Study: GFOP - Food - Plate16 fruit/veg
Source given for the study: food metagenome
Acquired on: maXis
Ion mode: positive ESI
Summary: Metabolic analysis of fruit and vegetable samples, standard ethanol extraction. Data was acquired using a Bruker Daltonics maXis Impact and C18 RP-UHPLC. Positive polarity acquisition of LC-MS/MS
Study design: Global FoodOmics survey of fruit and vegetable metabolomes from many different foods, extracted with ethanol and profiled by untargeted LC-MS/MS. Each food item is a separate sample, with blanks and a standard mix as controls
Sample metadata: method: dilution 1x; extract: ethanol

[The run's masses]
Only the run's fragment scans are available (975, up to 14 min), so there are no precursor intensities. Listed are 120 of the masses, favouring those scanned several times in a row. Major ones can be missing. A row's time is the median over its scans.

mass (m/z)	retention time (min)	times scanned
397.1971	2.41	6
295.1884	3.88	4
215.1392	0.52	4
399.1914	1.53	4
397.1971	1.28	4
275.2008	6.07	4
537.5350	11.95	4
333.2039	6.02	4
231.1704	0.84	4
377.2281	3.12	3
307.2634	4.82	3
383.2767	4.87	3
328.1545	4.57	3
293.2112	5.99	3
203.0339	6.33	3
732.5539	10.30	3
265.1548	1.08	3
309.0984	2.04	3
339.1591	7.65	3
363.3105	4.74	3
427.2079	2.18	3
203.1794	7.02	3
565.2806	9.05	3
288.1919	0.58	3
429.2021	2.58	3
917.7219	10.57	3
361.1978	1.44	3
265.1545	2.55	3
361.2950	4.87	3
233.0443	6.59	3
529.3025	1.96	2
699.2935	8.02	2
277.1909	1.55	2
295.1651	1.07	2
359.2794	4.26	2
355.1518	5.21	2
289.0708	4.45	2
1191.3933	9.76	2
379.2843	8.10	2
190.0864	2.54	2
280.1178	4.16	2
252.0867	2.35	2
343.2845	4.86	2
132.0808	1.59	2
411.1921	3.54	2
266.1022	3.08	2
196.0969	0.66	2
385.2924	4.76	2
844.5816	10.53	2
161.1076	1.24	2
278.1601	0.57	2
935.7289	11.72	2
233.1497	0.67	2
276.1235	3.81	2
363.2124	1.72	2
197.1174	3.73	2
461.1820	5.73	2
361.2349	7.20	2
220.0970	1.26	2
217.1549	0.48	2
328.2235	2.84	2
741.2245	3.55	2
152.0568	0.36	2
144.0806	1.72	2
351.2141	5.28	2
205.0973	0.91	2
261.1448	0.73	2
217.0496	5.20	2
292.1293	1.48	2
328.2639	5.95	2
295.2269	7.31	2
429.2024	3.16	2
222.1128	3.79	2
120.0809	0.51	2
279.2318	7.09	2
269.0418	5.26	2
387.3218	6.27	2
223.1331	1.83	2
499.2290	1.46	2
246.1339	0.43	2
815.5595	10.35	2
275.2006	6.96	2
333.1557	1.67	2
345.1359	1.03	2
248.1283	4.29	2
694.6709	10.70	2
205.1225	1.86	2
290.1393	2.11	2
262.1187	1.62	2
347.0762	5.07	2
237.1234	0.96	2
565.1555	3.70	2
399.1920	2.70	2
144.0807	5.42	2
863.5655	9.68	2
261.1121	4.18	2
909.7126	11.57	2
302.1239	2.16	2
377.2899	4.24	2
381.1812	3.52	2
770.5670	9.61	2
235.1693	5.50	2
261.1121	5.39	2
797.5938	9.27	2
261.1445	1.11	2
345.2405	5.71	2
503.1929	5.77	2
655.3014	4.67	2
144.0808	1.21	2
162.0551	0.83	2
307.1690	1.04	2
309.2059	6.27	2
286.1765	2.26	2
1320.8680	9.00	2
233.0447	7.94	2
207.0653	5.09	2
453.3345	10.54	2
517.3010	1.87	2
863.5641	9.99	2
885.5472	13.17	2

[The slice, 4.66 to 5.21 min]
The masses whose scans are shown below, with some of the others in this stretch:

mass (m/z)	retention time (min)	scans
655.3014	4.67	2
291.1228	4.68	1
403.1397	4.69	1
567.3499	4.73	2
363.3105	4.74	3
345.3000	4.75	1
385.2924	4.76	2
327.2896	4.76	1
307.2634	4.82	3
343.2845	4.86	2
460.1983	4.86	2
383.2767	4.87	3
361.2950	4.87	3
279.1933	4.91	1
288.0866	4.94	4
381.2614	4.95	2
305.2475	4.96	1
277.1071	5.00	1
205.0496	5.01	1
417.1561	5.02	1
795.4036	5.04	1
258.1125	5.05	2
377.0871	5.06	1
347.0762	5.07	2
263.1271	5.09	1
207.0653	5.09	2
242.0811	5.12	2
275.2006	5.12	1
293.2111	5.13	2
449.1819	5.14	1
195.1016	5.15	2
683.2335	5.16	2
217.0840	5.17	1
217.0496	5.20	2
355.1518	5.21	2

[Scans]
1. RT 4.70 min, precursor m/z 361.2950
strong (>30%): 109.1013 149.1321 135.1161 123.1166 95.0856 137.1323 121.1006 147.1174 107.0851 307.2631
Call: Ion formula probably C20H41O5+. (p = 0.78).
Assigned peaks:
307.2631 = C20H35O2+ (3 H2O lost)
149.1321 = C11H17+
147.1174 = C11H15+
137.1323 = C10H17+
135.1161 = C10H15+
123.1166 = C9H15+
121.1006 = C9H13+
109.1013 = C8H13+
107.0851 = C8H11+
95.0856 = C7H11+

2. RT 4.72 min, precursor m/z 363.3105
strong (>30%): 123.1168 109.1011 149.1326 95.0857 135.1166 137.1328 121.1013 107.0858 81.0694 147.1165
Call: Ion formula probably C20H43O5+. (p = 0.69).
Assigned peaks:
149.1326 = C11H17+
147.1165 = C11H15+
137.1328 = C10H17+
135.1166 = C10H15+
123.1168 = C9H15+
121.1013 = C9H13+
109.1011 = C8H13+
107.0858 = C8H11+
95.0857 = C7H11+
81.0694 = C6H9+

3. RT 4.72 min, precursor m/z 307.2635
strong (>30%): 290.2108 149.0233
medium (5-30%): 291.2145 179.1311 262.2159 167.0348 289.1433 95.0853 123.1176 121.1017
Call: Ion formula C20H35O2+; adduct and structure open. A better scan would help confirm this. Much of the strong signal is not assigned to this ion.

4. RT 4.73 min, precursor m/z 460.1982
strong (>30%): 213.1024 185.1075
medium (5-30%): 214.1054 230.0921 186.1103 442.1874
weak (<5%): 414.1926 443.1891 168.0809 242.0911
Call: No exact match. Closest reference: Scequinadoline I, CC(C)C1(O)NC(=O)C(CC2(O)c3ccccc3N3C(=O)C(C)(C)NC32)n2c1nc1ccccc1c2=O ([M+H-H2O]+ 486.2136), shifted by -26.0157 (-C2H2). Ion formula C25H26N5O4+.
Assigned peaks:
442.1874 = C25H24N5O3+ (H2O lost)
414.1926 = C24H24N5O2+ (CH2O2 lost)
230.0921 = C12H12N3O2+
213.1024 = C13H13N2O+
185.1075 = C12H13N2+
168.0809 = C12H10N+

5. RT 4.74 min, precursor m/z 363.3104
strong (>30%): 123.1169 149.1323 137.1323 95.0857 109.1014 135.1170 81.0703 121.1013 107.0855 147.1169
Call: Ion formula probably C20H43O5+. (p = 0.69).
Assigned peaks:
149.1323 = C11H17+
147.1169 = C11H15+
137.1323 = C10H17+
135.1170 = C10H15+
123.1169 = C9H15+
121.1013 = C9H13+
109.1014 = C8H13+
107.0855 = C8H11+
95.0857 = C7H11+
81.0703 = C6H9+

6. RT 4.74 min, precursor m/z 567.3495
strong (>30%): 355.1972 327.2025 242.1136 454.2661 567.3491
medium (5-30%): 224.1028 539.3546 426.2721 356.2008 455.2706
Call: Likely formula C27H46N6O7 ([M+H]+, ion C27H47N6O7+). (p = 1.00). Class: Carboxylic acids and derivatives.
Assigned peaks:
567.3491 = C27H47N6O7+ precursor
539.3546 = C26H47N6O6+ (CO lost)
454.2661 = C21H36N5O6+ (C6H11NO lost)
426.2721 = C20H36N5O5+ (C7H11NO2 lost)
355.1972 = C16H27N4O5+
327.2025 = C15H27N4O4+
242.1136 = C10H16N3O4+
224.1028 = C10H14N3O3+
Structure candidates for C27H46N6O7 [M+H]+, most likely first:
Cyclo(glycylleucylvalylleucylprolylseryl), CC(C)CC1N=C(O)C(C(C)C)N=C(O)C(CC(C)C)N=C(O)CN=C(O)C(CO)N=C(O)C2CCCN2C1=O, p=9%
CCC(C)C1NC(=O)CNC(=O)C(CO)NC(=O)C2CCCN2C(=O)C(C(C)CC)NC(=O)C(C(C)C)NC1=O (in silico), p=6%
none of these, p=85%

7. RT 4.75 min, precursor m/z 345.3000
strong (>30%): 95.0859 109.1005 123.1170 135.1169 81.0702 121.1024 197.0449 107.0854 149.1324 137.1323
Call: Likely formula C20H40O4 ([M+H]+, ion C20H41O4+). (p = 0.89).
Assigned peaks:
149.1324 = C11H17+
137.1323 = C10H17+
135.1169 = C10H15+
123.1170 = C9H15+
109.1005 = C8H13+
107.0854 = C8H11+
95.0859 = C7H11+
81.0702 = C6H9+
Structure candidates for C20H40O4 [M+H]+, most likely first:
Phytophthora mating hormone alpha1, CC(CO)CCCC(C)(O)CCCC(C)CCC(=O)C(C)CCO, p=20%
Solutol HS 15, CCCCCCC(O)CCCCCCCCCCC(=O)OCCO, p=3%
none of these, p=77%

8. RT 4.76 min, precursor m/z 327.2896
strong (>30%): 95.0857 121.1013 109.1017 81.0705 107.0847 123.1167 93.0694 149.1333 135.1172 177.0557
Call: Appears at about the same time as scan 7, and the two masses fit one molecule, C20H40O4, as [M+H]+ there and [M+H-H2O]+ here. So this ion is probably C20H39O3+.
Assigned peaks:
149.1333 = C11H17+
135.1172 = C10H15+
123.1167 = C9H15+
121.1013 = C9H13+
109.1017 = C8H13+
107.0847 = C8H11+
95.0857 = C7H11+
93.0694 = C7H9+
81.0705 = C6H9+

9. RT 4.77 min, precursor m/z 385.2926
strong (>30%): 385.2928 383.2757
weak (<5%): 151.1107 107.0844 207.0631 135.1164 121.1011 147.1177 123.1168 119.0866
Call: Fragments with one fitting formula: 135.1164 C10H15+, 121.1011 C9H13+. No formula scored well. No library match.

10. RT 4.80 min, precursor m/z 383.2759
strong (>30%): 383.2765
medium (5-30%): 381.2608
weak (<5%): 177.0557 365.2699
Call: Ion formula probably C20H40NaO5+. Another ion of the same compound would help confirm this.

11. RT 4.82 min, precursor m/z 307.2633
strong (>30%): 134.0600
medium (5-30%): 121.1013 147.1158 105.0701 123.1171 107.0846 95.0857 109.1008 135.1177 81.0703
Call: Ion formula C20H35O2+; adduct and structure open. Much of the strong signal is not assigned to this ion.

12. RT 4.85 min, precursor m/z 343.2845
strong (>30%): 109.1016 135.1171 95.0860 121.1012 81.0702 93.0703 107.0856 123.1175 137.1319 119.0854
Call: Likely formula C20H38O4 ([M+H]+, ion C20H39O4+). (p = 0.79).
Assigned peaks:
137.1319 = C10H17+
135.1171 = C10H15+
123.1175 = C9H15+
121.1012 = C9H13+
119.0854 = C9H11+
109.1016 = C8H13+
107.0856 = C8H11+
95.0860 = C7H11+
93.0703 = C7H9+
81.0702 = C6H9+

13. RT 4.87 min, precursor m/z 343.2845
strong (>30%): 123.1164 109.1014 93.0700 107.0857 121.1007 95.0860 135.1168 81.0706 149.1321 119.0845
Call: Likely formula C20H38O4 ([M+H]+, ion C20H39O4+). (p = 0.79).
Assigned peaks:
149.1321 = C11H17+
135.1168 = C10H15+
123.1164 = C9H15+
121.1007 = C9H13+
109.1014 = C8H13+
107.0857 = C8H11+
95.0860 = C7H11+
93.0700 = C7H9+
81.0706 = C6H9+

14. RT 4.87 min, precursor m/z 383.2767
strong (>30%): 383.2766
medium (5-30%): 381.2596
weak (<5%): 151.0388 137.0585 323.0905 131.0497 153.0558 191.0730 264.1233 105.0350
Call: Ion formula C20H40NaO5+; adduct and structure open. Another ion of the same compound would help confirm this.

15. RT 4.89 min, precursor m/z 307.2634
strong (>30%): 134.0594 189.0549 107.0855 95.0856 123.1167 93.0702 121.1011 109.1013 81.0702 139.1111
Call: Ion formula C20H35O2+; adduct and structure open. (p = 1.00).
Assigned peaks:
139.1111 = C9H15O+ (C11H20O lost)
123.1167 = C9H15+ (C11H20O2 lost)
121.1011 = C9H13+ (C11H22O2 lost)
109.1013 = C8H13+ (C12H22O2 lost)
107.0855 = C8H11+
95.0856 = C7H11+
93.0702 = C7H9+
81.0702 = C6H9+

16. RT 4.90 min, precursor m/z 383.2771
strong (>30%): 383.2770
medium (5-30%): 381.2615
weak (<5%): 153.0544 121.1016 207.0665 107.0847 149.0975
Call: Ion formula C20H40NaO5+; adduct and structure open. Another ion of the same compound would help confirm this.

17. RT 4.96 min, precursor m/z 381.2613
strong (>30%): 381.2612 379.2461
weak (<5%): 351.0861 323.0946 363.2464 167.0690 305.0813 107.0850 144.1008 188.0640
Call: Ion formula probably C20H38NaO5+.

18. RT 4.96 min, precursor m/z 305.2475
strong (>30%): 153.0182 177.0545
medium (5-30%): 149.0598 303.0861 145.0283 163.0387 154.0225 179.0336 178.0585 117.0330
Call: Ion formula probably C20H33O2+. Much of the strong signal is not assigned to this ion.

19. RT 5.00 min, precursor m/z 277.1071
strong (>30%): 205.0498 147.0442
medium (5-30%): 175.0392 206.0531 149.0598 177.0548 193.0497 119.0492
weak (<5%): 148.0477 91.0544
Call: Likely formula C15H16O5 ([M+H]+, ion C15H17O5+). (p = 0.96). Class: Coumarins and derivatives.
Assigned peaks:
205.0498 = C11H9O4+ (C4H8O lost)
193.0497 = C10H9O4+ (C5H8O lost)
177.0548 = C10H9O3+ (C5H8O2 lost)
175.0392 = C10H7O3+ (C5H10O2 lost)
149.0598 = C9H9O2+ (C6H8O3 lost)
147.0442 = C9H7O2+ (C6H10O3 lost)
119.0492 = C8H7O+ (C7H10O4 lost)

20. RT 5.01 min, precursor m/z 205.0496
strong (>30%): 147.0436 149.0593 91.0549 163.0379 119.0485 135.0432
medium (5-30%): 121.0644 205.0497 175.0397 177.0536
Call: Ion formula C11H9O4+; adduct and structure open. (p = 1.00).
Assigned peaks:
205.0497 = C11H9O4+ precursor
175.0397 = C10H7O3+ (CH2O lost)
149.0593 = C9H9O2+ (C2O2 lost)
147.0436 = C9H7O2+ (C2H2O2 lost)
135.0432 = C8H7O2+ (C3H2O2 lost)
121.0644 = C8H9O+ (C3O3 lost)
119.0485 = C8H7O+ (C3H2O3 lost)
91.0549 = C7H7+ (C4H2O4 lost)

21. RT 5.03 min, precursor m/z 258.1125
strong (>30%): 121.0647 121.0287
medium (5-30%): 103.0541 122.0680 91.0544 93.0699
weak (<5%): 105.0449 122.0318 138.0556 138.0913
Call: Ion formula C15H16NO3+; adduct and structure open. (p = 1.00).
Assigned peaks:
121.0647 = C8H9O+ (C7H7NO2 lost)
121.0287 = C7H5O2+ (C8H11NO lost)
103.0541 = C8H7+ (C7H9NO3 lost)
93.0699 = C7H9+ (C8H7NO3 lost)
91.0544 = C7H7+ (C8H9NO3 lost)

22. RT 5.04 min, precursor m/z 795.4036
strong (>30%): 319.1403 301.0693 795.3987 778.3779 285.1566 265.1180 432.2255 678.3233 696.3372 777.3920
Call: Losses from the precursor: NH3 to 778.3779, H2O to 777.3920. No formula scored well. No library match.

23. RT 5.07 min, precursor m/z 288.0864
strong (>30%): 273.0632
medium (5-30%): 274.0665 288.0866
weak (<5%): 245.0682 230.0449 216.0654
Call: Likely formula C15H13NO5 ([M+H]+, ion C15H14NO5+). (p = 1.00).
Assigned peaks:
288.0866 = C15H14NO5+ precursor
273.0632 = C14H11NO5+•
230.0449 = C12H8NO4+ (C3H6O lost)

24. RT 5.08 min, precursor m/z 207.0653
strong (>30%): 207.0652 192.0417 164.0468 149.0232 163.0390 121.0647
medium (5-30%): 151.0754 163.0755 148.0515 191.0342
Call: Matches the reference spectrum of Citropten. Formula C11H10O4, ion [M+H]+, structure COc1cc(OC)c2ccc(=O)oc2c1. Class: Phenylpropanoids and polyketides > Coumarins and derivatives.
Assigned peaks:
207.0652 = C11H11O4+ precursor
192.0417 = C10H8O4+•
191.0342 = C10H7O4+ (CH4 lost)
164.0468 = C9H8O3+•
163.0755 = C10H11O2+ (CO2 lost)
163.0390 = C9H7O3+ (C2H4O lost)
151.0754 = C9H11O2+ (C2O2 lost)
149.0232 = C8H5O3+ (C3H6O lost)
148.0515 = C9H8O2+•
121.0647 = C8H9O+ (C3H2O3 lost)

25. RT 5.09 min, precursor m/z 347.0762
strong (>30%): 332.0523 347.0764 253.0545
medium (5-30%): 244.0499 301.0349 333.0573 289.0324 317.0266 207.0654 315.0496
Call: Likely formula C17H14O8 ([M+H]+, ion C17H15O8+). (p = 0.85). Class: Flavonoids.
Assigned peaks:
347.0764 = C17H15O8+ precursor
332.0523 = C16H12O8+•
315.0496 = C16H11O7+ (CH4O lost)
301.0349 = C15H9O7+ (C2H6O lost)
207.0654 = C11H11O4+ (C6H4O4 lost)
Structure candidates for C17H14O8 [M+H]+, most likely first:
Limocitrin, COc1cc(-c2oc3c(OC)c(O)cc(O)c3c(=O)c2O)ccc1O, p=37%
Spinacetin, COc1cc(-c2oc3cc(O)c(OC)c(O)c3c(=O)c2O)ccc1O, p=6%
COc1c(O)cc(-c2cc(=O)c3c(O)c(OC)c(O)cc3o2)cc1O, p=3%
none of these, p=54%

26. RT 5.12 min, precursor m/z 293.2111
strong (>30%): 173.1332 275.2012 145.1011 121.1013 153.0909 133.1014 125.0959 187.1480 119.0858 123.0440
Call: Likely formula C18H28O3 ([M+H]+, ion C18H29O3+). (p = 0.84).
Assigned peaks:
275.2012 = C18H27O2+ (H2O lost)
187.1480 = C14H19+ (C4H10O3 lost)
173.1332 = C13H17+ (C5H12O3 lost)
153.0909 = C9H13O2+ (C9H16O lost)
145.1011 = C11H13+ (C7H16O3 lost)
133.1014 = C10H13+ (C8H16O3 lost)
125.0959 = C8H13O+ (C10H16O2 lost)
123.0440 = C7H7O2+ (C11H22O lost)
121.1013 = C9H13+ (C9H16O3 lost)
119.0858 = C9H11+ (C9H18O3 lost)
Structure candidates for C18H28O3 [M+H]+, most likely first:
FA 18:4+1O, CCC=CCC1C(=O)C=CC1CCCCCCCC(=O)O, p=8%
none of these, p=92%

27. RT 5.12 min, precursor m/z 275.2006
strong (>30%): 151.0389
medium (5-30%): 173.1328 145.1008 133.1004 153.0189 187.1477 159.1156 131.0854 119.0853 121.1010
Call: Appears at about the same time as scan 26, and together they fit one molecule, C18H28O3, as [M+H]+ there and [M+H-H2O]+ here. So this ion is probably C18H27O2+.
Assigned peaks:
187.1477 = C14H19+ (C4H8O2 lost)
173.1328 = C13H17+ (C5H10O2 lost)
145.1008 = C11H13+ (C7H14O2 lost)
133.1004 = C10H13+ (C8H14O2 lost)
131.0854 = C10H11+ (C8H16O2 lost)
121.1010 = C9H13+ (C9H14O2 lost)
119.0853 = C9H11+ (C9H16O2 lost)

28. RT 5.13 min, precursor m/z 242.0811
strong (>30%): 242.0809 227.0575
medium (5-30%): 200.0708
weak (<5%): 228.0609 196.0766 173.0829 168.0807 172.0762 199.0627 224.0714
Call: Likely formula C14H11NO3 ([M+H]+, ion C14H12NO3+). (p = 1.00). Class: Quinolines and derivatives.
Assigned peaks:
242.0809 = C14H12NO3+ precursor
227.0575 = C13H9NO3+•
224.0714 = C14H10NO2+ (H2O lost)
200.0708 = C12H10NO2+ (C2H2O lost)
196.0766 = C13H10NO+ (CH2O2 lost)
172.0762 = C11H10NO+ (C3H2O2 lost)
168.0807 = C12H10N+ (C2H2O3 lost)
Structure candidates for C14H11NO3 [M+H]+, most likely first:
1,3-dihydroxy-N-methylacridone, Cn1c2ccccc2c(=O)c2c(O)cc(O)cc21, p=49%
3,8-dihydroxy-5-methylphenanthridin-6-one, Cn1c(=O)c2cc(O)ccc2c2ccc(O)cc21, p=6%
1,3-dihydroxy-8-methyl-10H-acridin-9-one, Cc1cccc2[nH]c3cc(O)cc(O)c3c(=O)c12, p=5%
none of these, p=40%

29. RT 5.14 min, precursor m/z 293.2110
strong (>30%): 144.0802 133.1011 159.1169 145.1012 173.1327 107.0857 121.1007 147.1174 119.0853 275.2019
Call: Ion formula C18H29O3+; adduct and structure open. (p = 0.99).
Assigned peaks:
173.1327 = C13H17+ (C5H12O3 lost)
159.1169 = C12H15+ (C6H14O3 lost)
147.1174 = C11H15+ (C7H14O3 lost)
145.1012 = C11H13+ (C7H16O3 lost)
133.1011 = C10H13+ (C8H16O3 lost)
121.1007 = C9H13+ (C9H16O3 lost)
119.0853 = C9H11+ (C9H18O3 lost)
107.0857 = C8H11+ (C10H18O3 lost)

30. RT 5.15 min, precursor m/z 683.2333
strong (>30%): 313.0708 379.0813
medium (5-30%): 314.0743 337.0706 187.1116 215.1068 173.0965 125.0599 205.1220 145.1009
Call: Likely formula C35H38O14 ([M+H]+, ion C35H39O14+). (p = 0.77).
Assigned peaks:
379.0813 = C21H15O7+
337.0706 = C19H13O6+
313.0708 = C17H13O6+
215.1068 = C14H15O2+
205.1220 = C13H17O2+
187.1116 = C13H15O+
173.0965 = C12H13O+
145.1009 = C11H13+
125.0599 = C7H9O2+

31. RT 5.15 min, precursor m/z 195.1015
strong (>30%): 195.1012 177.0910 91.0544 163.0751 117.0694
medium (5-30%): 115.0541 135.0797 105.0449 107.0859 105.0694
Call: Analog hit: 6-hydroxy-8-methoxy-3-methyl-3,4-dihydroisocoumarin | COc1cc(O)cc2c1C(=O)OC(C)C2 | [M+H]+ | delta -13.9793 | +H2 -O. So [M+H]+ of C11H14O3. Likely change: a carbonyl reduced to CH2. Treat the relationship as a lead only.
Assigned peaks:
195.1012 = C11H15O3+ precursor
177.0910 = C11H13O2+ (H2O lost)
163.0751 = C10H11O2+ (CH4O lost)
135.0797 = C9H11O+ (C2H4O2 lost)
117.0694 = C9H9+ (C2H6O3 lost)
115.0541 = C9H7+
107.0859 = C8H11+ (C3H4O3 lost)
105.0694 = C8H9+ (C3H6O3 lost)
91.0544 = C7H7+ (C4H8O3 lost)

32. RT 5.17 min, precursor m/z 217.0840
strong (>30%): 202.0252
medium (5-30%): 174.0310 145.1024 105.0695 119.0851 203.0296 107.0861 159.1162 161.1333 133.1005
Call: Elutes with scan 31, and the two masses fit one molecule, C11H14O3, as [M+H]+ there and [M+Na]+ here. That would make the ion C11H14NaO3+.

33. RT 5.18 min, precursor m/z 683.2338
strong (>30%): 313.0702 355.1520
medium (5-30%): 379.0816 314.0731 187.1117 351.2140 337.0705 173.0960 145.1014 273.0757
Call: Likely formula C35H38O14 ([M+H]+, ion C35H39O14+). (p = 0.74).
Assigned peaks:
379.0816 = C21H15O7+
337.0705 = C19H13O6+
313.0702 = C17H13O6+
273.0757 = C15H13O5+
187.1117 = C13H15O+
173.0960 = C12H13O+
145.1014 = C11H13+

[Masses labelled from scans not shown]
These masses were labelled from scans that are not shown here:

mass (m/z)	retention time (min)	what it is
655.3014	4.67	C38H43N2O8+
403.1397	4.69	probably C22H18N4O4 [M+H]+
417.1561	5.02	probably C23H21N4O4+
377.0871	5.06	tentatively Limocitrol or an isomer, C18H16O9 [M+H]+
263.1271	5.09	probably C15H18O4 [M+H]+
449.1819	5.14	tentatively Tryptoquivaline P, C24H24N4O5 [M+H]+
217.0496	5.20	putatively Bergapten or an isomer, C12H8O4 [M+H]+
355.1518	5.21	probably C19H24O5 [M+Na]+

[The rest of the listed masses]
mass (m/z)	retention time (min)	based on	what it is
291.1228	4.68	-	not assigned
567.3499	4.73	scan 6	probably C27H46N6O7 [M+H]+
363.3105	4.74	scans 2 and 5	tentatively C20H43O5+
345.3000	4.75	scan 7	probably C20H40O4 [M+H]+
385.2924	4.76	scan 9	not assigned
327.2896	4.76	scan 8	C20H39O3+
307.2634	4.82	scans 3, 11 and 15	probably C20H35O2+ (the spectrum may be mixed)
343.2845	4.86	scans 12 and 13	probably C20H38O4 [M+H]+
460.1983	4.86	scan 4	C25H26N5O4+
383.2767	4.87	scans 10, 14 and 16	tentatively C20H40NaO5+
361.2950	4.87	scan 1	tentatively C20H41O5+
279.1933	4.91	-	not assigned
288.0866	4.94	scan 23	probably C15H13NO5 [M+H]+
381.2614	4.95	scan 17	tentatively C20H38NaO5+
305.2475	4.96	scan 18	tentatively C20H33O2+ (the spectrum may be mixed)
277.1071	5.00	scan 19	probably C15H16O5 [M+H]+
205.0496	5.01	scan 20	C11H9O4+
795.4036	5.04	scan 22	not assigned
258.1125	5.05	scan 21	C15H16NO3+
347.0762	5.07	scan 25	probably C17H14O8 [M+H]+
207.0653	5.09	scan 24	putatively Citropten, C11H10O4 [M+H]+
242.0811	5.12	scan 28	probably C14H11NO3 [M+H]+
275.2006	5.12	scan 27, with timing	probably [M+H-H2O]+ of the molecule that gives 293.2111 (C18H28O3)
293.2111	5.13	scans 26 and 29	probably C18H28O3 [M+H]+
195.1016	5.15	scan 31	probably C11H14O3 [M+H]+
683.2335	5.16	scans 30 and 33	probably C35H38O14 [M+H]+
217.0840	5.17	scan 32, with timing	probably [M+Na]+ of the molecule that gives 195.1016 (C11H14O3)

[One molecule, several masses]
- At 5.13 min, 2 masses probably come from one molecule, C18H28O3: 293.2111 [M+H]+ and 275.2006 [M+H-H2O]+.
- At 5.15 min, 2 masses probably come from one molecule, C11H14O3: 195.1016 [M+H]+ and 217.0840 [M+Na]+.